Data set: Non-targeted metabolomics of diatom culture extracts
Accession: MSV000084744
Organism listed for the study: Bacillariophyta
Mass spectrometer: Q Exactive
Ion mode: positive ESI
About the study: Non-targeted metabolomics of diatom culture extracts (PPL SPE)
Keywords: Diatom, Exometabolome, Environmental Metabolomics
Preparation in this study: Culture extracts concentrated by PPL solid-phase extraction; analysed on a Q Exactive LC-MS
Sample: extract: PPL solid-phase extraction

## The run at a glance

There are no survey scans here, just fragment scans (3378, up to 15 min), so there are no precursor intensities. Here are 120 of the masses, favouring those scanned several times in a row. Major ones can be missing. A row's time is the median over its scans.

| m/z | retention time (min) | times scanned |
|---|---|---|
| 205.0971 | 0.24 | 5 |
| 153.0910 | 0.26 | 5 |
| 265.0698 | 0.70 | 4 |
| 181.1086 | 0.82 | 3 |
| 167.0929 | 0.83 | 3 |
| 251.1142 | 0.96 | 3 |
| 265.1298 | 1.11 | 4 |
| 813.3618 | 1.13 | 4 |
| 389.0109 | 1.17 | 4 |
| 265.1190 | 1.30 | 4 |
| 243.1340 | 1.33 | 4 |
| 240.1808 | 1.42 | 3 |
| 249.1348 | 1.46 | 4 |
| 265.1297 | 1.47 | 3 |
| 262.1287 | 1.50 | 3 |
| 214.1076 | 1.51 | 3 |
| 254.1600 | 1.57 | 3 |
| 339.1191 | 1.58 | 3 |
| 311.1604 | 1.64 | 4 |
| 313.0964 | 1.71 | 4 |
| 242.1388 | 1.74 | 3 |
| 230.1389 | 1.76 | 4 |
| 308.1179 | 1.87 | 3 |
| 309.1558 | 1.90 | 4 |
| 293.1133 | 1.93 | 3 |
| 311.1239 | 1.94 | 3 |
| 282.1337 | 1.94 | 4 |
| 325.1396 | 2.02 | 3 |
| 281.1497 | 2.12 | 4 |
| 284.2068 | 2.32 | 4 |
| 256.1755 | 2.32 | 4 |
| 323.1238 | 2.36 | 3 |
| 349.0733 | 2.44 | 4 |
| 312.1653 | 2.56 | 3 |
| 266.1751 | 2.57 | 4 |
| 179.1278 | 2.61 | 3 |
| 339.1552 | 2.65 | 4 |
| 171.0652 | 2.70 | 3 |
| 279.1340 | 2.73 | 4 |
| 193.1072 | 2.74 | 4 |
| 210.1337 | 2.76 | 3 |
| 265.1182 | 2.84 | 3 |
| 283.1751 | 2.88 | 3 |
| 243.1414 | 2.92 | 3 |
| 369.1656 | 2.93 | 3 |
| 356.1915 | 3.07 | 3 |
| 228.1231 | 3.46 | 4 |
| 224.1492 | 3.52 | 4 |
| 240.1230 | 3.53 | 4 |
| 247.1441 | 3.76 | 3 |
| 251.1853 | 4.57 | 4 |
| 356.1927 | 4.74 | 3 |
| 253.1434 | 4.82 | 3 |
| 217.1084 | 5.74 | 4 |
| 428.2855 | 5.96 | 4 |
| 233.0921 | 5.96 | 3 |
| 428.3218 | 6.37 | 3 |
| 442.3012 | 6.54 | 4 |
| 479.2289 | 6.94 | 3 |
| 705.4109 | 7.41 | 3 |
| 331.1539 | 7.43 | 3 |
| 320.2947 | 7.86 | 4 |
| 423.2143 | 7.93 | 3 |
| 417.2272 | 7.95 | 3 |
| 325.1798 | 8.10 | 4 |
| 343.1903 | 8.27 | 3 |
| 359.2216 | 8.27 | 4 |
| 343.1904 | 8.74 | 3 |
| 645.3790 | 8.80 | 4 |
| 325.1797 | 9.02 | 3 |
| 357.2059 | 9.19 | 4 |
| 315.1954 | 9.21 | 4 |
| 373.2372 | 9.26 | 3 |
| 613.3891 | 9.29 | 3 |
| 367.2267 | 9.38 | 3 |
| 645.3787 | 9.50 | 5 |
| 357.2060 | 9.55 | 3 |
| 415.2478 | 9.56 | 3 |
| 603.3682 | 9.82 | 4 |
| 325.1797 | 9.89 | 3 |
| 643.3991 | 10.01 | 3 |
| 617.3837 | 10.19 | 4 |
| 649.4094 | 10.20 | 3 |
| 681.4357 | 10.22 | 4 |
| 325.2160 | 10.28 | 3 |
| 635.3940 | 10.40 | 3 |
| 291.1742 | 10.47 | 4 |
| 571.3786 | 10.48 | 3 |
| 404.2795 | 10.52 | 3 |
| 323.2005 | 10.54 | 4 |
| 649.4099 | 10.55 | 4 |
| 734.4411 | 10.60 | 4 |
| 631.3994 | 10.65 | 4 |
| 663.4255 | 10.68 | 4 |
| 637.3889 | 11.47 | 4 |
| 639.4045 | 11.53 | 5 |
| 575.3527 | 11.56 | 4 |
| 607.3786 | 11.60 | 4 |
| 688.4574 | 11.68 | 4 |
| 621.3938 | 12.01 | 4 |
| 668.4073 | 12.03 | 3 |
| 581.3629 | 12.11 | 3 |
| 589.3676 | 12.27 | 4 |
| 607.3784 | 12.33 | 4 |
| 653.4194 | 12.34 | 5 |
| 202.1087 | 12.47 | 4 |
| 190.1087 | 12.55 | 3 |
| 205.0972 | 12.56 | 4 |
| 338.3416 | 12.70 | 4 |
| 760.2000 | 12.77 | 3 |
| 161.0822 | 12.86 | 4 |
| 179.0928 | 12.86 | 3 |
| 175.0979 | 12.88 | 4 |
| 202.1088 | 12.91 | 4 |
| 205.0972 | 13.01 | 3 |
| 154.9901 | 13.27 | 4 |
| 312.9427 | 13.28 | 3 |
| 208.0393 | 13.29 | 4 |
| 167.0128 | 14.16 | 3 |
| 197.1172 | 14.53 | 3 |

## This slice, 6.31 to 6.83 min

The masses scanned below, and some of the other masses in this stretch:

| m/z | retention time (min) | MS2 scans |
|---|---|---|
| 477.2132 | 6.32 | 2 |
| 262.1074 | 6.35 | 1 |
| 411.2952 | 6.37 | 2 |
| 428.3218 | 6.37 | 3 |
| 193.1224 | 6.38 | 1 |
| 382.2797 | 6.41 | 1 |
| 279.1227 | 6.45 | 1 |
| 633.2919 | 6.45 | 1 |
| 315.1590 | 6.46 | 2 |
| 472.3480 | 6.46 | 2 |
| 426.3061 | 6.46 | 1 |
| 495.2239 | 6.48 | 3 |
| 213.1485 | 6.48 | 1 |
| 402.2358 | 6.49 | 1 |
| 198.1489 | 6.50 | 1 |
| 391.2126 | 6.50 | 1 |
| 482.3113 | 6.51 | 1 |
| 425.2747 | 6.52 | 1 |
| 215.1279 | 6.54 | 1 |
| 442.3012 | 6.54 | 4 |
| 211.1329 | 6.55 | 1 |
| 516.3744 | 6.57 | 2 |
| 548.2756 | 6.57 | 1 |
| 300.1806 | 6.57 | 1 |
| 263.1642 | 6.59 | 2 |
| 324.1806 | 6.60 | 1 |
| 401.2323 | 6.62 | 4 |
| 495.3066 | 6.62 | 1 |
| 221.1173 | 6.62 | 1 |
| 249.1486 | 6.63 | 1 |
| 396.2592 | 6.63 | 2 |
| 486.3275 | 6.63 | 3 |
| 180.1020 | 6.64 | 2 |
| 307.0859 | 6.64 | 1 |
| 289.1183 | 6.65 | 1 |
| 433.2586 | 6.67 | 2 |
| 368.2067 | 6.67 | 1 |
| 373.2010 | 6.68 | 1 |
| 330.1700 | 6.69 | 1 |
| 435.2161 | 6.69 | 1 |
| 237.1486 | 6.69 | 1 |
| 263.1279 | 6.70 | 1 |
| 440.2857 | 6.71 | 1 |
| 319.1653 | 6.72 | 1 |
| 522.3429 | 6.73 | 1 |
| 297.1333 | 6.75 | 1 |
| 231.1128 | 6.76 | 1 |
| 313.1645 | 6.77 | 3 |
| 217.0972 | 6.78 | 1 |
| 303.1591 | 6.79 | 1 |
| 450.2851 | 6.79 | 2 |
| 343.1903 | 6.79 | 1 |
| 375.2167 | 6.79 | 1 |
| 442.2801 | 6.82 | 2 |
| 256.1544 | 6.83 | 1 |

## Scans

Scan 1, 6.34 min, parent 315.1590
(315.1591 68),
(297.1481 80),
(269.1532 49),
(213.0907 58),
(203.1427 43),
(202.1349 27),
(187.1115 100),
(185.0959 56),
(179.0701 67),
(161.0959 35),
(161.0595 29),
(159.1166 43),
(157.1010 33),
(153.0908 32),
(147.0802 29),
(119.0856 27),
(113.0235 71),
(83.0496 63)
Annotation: The ion is C19H23O4+. Confidence 1.00.

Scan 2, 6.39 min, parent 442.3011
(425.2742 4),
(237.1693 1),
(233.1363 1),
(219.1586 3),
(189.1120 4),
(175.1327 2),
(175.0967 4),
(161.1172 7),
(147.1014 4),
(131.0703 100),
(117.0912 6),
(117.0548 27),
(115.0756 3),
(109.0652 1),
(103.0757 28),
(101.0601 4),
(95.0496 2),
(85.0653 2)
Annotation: C20H44NO9+; most likely C20H40O9 as [M+NH4]+. No structure assigned. Confidence 0.93.

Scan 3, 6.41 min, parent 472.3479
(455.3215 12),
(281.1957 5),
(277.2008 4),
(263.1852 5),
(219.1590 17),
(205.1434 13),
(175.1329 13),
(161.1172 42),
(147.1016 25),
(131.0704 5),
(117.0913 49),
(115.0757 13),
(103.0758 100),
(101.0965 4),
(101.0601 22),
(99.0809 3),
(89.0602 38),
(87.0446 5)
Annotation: C22H50NO9+; most likely C22H46O9 as [M+NH4]+. No structure assigned. Confidence 0.94. Likely class: Organooxygen compounds.

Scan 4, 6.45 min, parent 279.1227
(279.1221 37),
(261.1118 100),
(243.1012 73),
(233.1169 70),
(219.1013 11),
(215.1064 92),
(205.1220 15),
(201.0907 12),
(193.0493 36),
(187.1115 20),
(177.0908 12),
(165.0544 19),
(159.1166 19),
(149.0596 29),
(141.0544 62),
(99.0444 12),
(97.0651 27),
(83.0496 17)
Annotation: The ion is C15H19O5+. Confidence 1.00.

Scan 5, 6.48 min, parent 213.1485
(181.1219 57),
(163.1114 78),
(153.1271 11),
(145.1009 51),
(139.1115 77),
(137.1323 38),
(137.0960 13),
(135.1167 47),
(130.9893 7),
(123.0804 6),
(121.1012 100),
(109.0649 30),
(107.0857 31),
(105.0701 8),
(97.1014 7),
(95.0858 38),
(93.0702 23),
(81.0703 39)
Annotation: C12H21O3+; most likely C12H20O3 as [M+H]+. No structure assigned. Confidence 0.86.

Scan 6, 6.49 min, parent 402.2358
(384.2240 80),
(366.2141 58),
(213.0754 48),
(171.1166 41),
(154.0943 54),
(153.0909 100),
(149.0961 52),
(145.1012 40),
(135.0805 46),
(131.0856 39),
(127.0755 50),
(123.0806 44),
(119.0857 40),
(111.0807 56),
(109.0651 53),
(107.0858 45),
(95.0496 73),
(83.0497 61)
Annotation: Mass differences fit 2 H2O to 366.2141. C24H33O5+; most likely C24H32O5 as [M+H]+. No structure assigned. The selected precursor is its M+1 isotope peak. Confidence 0.81.

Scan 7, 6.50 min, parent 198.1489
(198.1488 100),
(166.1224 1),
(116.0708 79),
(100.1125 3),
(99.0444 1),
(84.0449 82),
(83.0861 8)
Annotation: The ion is C11H20NO2+. Confidence 1.00.

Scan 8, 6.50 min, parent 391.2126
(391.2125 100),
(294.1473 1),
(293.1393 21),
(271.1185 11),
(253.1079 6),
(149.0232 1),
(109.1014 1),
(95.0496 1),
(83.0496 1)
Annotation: Best ion formula, uncertain: C22H31O6+. A better scan would help confirm this. Confidence 0.74.

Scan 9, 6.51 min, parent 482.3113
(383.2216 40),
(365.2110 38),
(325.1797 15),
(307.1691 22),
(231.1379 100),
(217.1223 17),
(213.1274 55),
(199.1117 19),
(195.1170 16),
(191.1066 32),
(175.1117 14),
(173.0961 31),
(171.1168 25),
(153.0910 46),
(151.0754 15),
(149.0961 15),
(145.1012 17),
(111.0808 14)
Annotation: C26H44NO7+; most likely C26H40O7 as [M+NH4]+. No structure assigned. Confidence 0.91.

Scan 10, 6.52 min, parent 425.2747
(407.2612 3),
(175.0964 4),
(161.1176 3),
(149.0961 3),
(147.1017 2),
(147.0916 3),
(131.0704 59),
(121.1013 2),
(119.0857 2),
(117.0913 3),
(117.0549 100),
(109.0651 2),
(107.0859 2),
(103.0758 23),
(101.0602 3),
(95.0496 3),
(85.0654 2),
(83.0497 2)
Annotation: Comes out with scan 2, and together they fit one molecule, C20H40O9, as [M+NH4]+ there and [M+H]+ here. The ion is then C20H41O9+.

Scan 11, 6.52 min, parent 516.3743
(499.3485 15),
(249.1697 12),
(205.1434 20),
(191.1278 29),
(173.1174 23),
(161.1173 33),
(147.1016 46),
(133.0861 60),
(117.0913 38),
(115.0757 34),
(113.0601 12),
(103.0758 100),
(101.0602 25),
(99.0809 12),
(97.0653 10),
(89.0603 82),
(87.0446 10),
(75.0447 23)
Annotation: C24H54NO10+; most likely C24H50O10 as [M+NH4]+. No structure assigned. Confidence 0.98.

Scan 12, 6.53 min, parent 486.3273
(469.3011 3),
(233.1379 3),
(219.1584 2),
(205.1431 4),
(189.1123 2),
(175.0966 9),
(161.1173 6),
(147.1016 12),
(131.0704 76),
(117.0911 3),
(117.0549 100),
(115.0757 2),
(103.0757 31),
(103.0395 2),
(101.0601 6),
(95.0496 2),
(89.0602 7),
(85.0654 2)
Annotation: C22H48NO10+; most likely C22H44O10 as [M+NH4]+. No structure assigned. Confidence 0.98. Likely class: Carboxylic acids and derivatives.
Ranked candidates for C22H44O10 [M+NH4]+:
- COCCOCCOCCOCCOCCOCCOCCOCCC(=O)OC(C)(C)C, p=16%
- CCCCOCCOCCOCCOCCOCCOCCOCCOCCC(=O)OC, p=11%
- CCOC(=O)CCOCCOCCOCCOCCOCCOCCOCCOC(C)C, p=5%
- something else, p=68%

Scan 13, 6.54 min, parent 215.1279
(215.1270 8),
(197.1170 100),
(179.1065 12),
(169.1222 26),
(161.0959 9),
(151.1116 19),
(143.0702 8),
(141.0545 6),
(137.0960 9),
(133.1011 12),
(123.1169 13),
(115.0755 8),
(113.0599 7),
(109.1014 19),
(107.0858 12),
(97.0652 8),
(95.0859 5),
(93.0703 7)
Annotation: C11H19O4+; most likely C11H18O4 as [M+H]+. No structure assigned. Confidence 0.95.

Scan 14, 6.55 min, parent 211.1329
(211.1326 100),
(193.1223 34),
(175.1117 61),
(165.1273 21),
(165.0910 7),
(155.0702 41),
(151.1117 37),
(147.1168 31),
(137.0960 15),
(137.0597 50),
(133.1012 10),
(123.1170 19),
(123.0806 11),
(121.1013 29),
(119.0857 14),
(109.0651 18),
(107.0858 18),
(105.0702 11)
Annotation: C12H19O3+; most likely C12H18O3 as [M+H]+. No structure assigned. Confidence 0.78.

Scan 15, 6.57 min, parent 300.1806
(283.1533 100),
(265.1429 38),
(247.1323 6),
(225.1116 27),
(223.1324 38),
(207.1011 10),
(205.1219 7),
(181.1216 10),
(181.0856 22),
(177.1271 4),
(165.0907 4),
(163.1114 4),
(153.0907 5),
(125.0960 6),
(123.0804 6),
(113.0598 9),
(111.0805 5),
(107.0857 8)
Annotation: C15H26NO5+; most likely C15H22O5 as [M+NH4]+. No structure assigned. Confidence 0.99.

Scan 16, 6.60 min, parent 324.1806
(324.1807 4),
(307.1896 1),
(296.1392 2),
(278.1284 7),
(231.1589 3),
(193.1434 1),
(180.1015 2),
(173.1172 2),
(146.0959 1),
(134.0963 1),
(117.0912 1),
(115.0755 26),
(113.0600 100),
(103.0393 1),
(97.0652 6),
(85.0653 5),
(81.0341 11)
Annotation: The ion is C17H26NO5+. Confidence 0.92.

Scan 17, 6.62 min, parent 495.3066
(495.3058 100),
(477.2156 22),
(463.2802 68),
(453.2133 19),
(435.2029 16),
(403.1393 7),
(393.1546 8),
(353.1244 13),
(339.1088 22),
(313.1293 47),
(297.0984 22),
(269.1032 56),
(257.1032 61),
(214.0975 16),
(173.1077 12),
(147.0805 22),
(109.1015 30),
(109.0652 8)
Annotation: Mass differences fit CH4O to 463.2802. Small ions: 173.1077 C11H13N2+, 109.1015 C8H13+, 109.0652 C7H9O+. Formula: undetermined. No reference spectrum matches.

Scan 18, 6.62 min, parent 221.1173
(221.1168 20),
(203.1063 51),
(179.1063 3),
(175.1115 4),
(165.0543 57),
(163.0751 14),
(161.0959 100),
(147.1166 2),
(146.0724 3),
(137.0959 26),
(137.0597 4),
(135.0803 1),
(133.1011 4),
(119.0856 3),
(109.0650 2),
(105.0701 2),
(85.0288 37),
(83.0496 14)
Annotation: The ion is C13H17O3+. Confidence 1.00.

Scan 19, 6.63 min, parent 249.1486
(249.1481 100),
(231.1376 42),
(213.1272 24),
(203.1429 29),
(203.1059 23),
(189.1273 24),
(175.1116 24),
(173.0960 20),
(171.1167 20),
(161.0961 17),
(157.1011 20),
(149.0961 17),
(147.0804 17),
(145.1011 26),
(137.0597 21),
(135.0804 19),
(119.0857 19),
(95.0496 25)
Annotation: The ion is C15H21O3+. Confidence 1.00. Likely class: Prenol lipids.

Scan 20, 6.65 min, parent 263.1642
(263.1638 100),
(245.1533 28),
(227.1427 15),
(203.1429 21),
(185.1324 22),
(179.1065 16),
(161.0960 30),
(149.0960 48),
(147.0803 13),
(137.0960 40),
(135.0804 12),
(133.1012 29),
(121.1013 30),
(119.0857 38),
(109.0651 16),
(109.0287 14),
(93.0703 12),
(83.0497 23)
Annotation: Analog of Rupestonic acid (C=C(C(=O)O)C1CCC(C)C2CC(=O)C(C)=C2C1); mass difference +14.0157, +CH2. 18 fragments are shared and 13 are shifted. Formula C16H22O3, [M+H]+. The formula is firmer than the structure.

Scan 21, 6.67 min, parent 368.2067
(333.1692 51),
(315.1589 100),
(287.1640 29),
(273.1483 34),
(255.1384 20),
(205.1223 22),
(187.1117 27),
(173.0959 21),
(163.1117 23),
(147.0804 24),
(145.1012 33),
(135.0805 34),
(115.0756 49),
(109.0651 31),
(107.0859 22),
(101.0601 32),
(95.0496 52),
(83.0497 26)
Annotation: C19H30NO6+; most likely C19H26O6 as [M+NH4]+. No structure assigned. Confidence 0.99.

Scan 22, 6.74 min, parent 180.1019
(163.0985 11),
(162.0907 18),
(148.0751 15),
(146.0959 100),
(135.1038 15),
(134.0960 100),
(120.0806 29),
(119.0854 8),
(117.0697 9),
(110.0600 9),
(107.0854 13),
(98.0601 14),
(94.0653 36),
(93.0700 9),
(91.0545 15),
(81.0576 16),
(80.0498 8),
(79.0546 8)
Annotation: C10H14NO2+; most likely C10H13NO2 as [M+H]+. No structure assigned. Confidence 0.97.

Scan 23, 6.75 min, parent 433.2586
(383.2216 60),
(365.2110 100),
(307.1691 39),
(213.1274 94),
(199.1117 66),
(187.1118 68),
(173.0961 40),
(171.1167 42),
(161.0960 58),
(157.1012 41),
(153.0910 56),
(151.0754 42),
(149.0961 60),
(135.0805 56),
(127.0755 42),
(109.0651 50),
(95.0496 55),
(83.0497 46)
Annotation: The ion is C25H37O6+. Confidence 0.99.

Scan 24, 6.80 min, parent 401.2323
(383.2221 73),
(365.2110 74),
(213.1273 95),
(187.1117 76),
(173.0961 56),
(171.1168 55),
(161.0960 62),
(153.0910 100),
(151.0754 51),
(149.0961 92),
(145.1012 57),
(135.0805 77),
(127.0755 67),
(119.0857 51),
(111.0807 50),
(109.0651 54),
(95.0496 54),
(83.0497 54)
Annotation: The ion is C24H33O5+. Confidence 1.00.

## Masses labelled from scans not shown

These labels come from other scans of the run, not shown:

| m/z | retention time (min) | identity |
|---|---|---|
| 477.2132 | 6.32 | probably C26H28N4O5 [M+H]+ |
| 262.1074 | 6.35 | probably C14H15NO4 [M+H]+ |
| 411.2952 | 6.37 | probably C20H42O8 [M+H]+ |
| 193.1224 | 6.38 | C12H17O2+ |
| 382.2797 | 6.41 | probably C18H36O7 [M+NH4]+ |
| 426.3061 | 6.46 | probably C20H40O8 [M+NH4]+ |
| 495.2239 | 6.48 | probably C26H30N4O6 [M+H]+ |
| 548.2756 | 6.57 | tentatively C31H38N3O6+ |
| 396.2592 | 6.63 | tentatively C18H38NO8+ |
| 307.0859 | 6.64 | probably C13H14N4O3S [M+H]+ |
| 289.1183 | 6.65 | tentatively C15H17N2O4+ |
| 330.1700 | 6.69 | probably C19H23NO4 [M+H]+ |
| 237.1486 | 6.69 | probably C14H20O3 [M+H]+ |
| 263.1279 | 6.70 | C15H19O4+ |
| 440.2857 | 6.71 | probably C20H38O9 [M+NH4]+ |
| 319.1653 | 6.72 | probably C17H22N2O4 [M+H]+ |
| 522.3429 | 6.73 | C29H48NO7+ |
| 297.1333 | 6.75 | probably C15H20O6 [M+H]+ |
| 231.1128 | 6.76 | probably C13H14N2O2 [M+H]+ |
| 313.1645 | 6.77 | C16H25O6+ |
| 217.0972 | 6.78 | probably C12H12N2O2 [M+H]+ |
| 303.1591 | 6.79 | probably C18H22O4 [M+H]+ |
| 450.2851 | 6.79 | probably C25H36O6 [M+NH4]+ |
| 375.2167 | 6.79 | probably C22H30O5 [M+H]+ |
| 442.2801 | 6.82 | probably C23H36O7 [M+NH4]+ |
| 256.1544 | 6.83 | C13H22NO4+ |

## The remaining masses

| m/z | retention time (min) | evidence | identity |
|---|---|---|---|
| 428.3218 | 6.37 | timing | probably [M+NH4]+ of the molecule that gives 411.2952 (C20H42O8) |
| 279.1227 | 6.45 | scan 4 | C15H19O5+ |
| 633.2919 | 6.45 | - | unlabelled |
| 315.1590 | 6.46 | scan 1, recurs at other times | C19H23O4+ (perhaps background, or a peak's tail) |
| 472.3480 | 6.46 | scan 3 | probably C22H46O9 [M+NH4]+ |
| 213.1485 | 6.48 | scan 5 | probably C12H20O3 [M+H]+ |
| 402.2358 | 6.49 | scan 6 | perhaps an isotope peak of C24H33O5+ |
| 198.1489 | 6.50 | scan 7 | C11H20NO2+ |
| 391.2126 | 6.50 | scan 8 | tentatively C22H31O6+ |
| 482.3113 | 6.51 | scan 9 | probably C26H40O7 [M+NH4]+ |
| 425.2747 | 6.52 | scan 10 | probably C20H40O9 [M+H]+ |
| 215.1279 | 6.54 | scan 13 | probably C11H18O4 [M+H]+ |
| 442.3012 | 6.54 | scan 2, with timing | probably [M+NH4]+ of the molecule that gives 425.2747 (C20H40O9) |
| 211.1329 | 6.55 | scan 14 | probably C12H18O3 [M+H]+ |
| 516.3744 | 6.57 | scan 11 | probably C24H50O10 [M+NH4]+ |
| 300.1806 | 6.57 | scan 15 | probably C15H22O5 [M+NH4]+ |
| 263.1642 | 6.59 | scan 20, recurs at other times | probably C16H22O3 [M+H]+ (perhaps background, or a peak's tail) |
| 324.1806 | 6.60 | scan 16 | C17H26NO5+ |
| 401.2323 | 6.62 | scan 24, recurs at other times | C24H33O5+ (perhaps background, or a peak's tail) |
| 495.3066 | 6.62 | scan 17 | unlabelled |
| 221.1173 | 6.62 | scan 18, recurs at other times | C13H17O3+ (perhaps background, or a peak's tail) |
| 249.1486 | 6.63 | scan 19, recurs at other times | C15H21O3+ (perhaps background, or a peak's tail) |
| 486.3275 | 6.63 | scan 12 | probably C22H44O10 [M+NH4]+ |
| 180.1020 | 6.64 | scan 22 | probably C10H13NO2 [M+H]+ |
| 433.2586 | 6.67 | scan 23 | C25H37O6+ |
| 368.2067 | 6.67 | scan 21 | probably C19H26O6 [M+NH4]+ |
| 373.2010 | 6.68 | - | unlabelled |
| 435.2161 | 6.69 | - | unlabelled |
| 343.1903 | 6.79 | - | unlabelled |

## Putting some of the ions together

- At 6.37 min, 2 masses probably come from one molecule, C20H42O8: 411.2952 [M+H]+ and 428.3218 [M+NH4]+.
- At 6.52 min, 2 masses probably come from one molecule, C20H40O9: 425.2747 [M+H]+ and 442.3012 [M+NH4]+.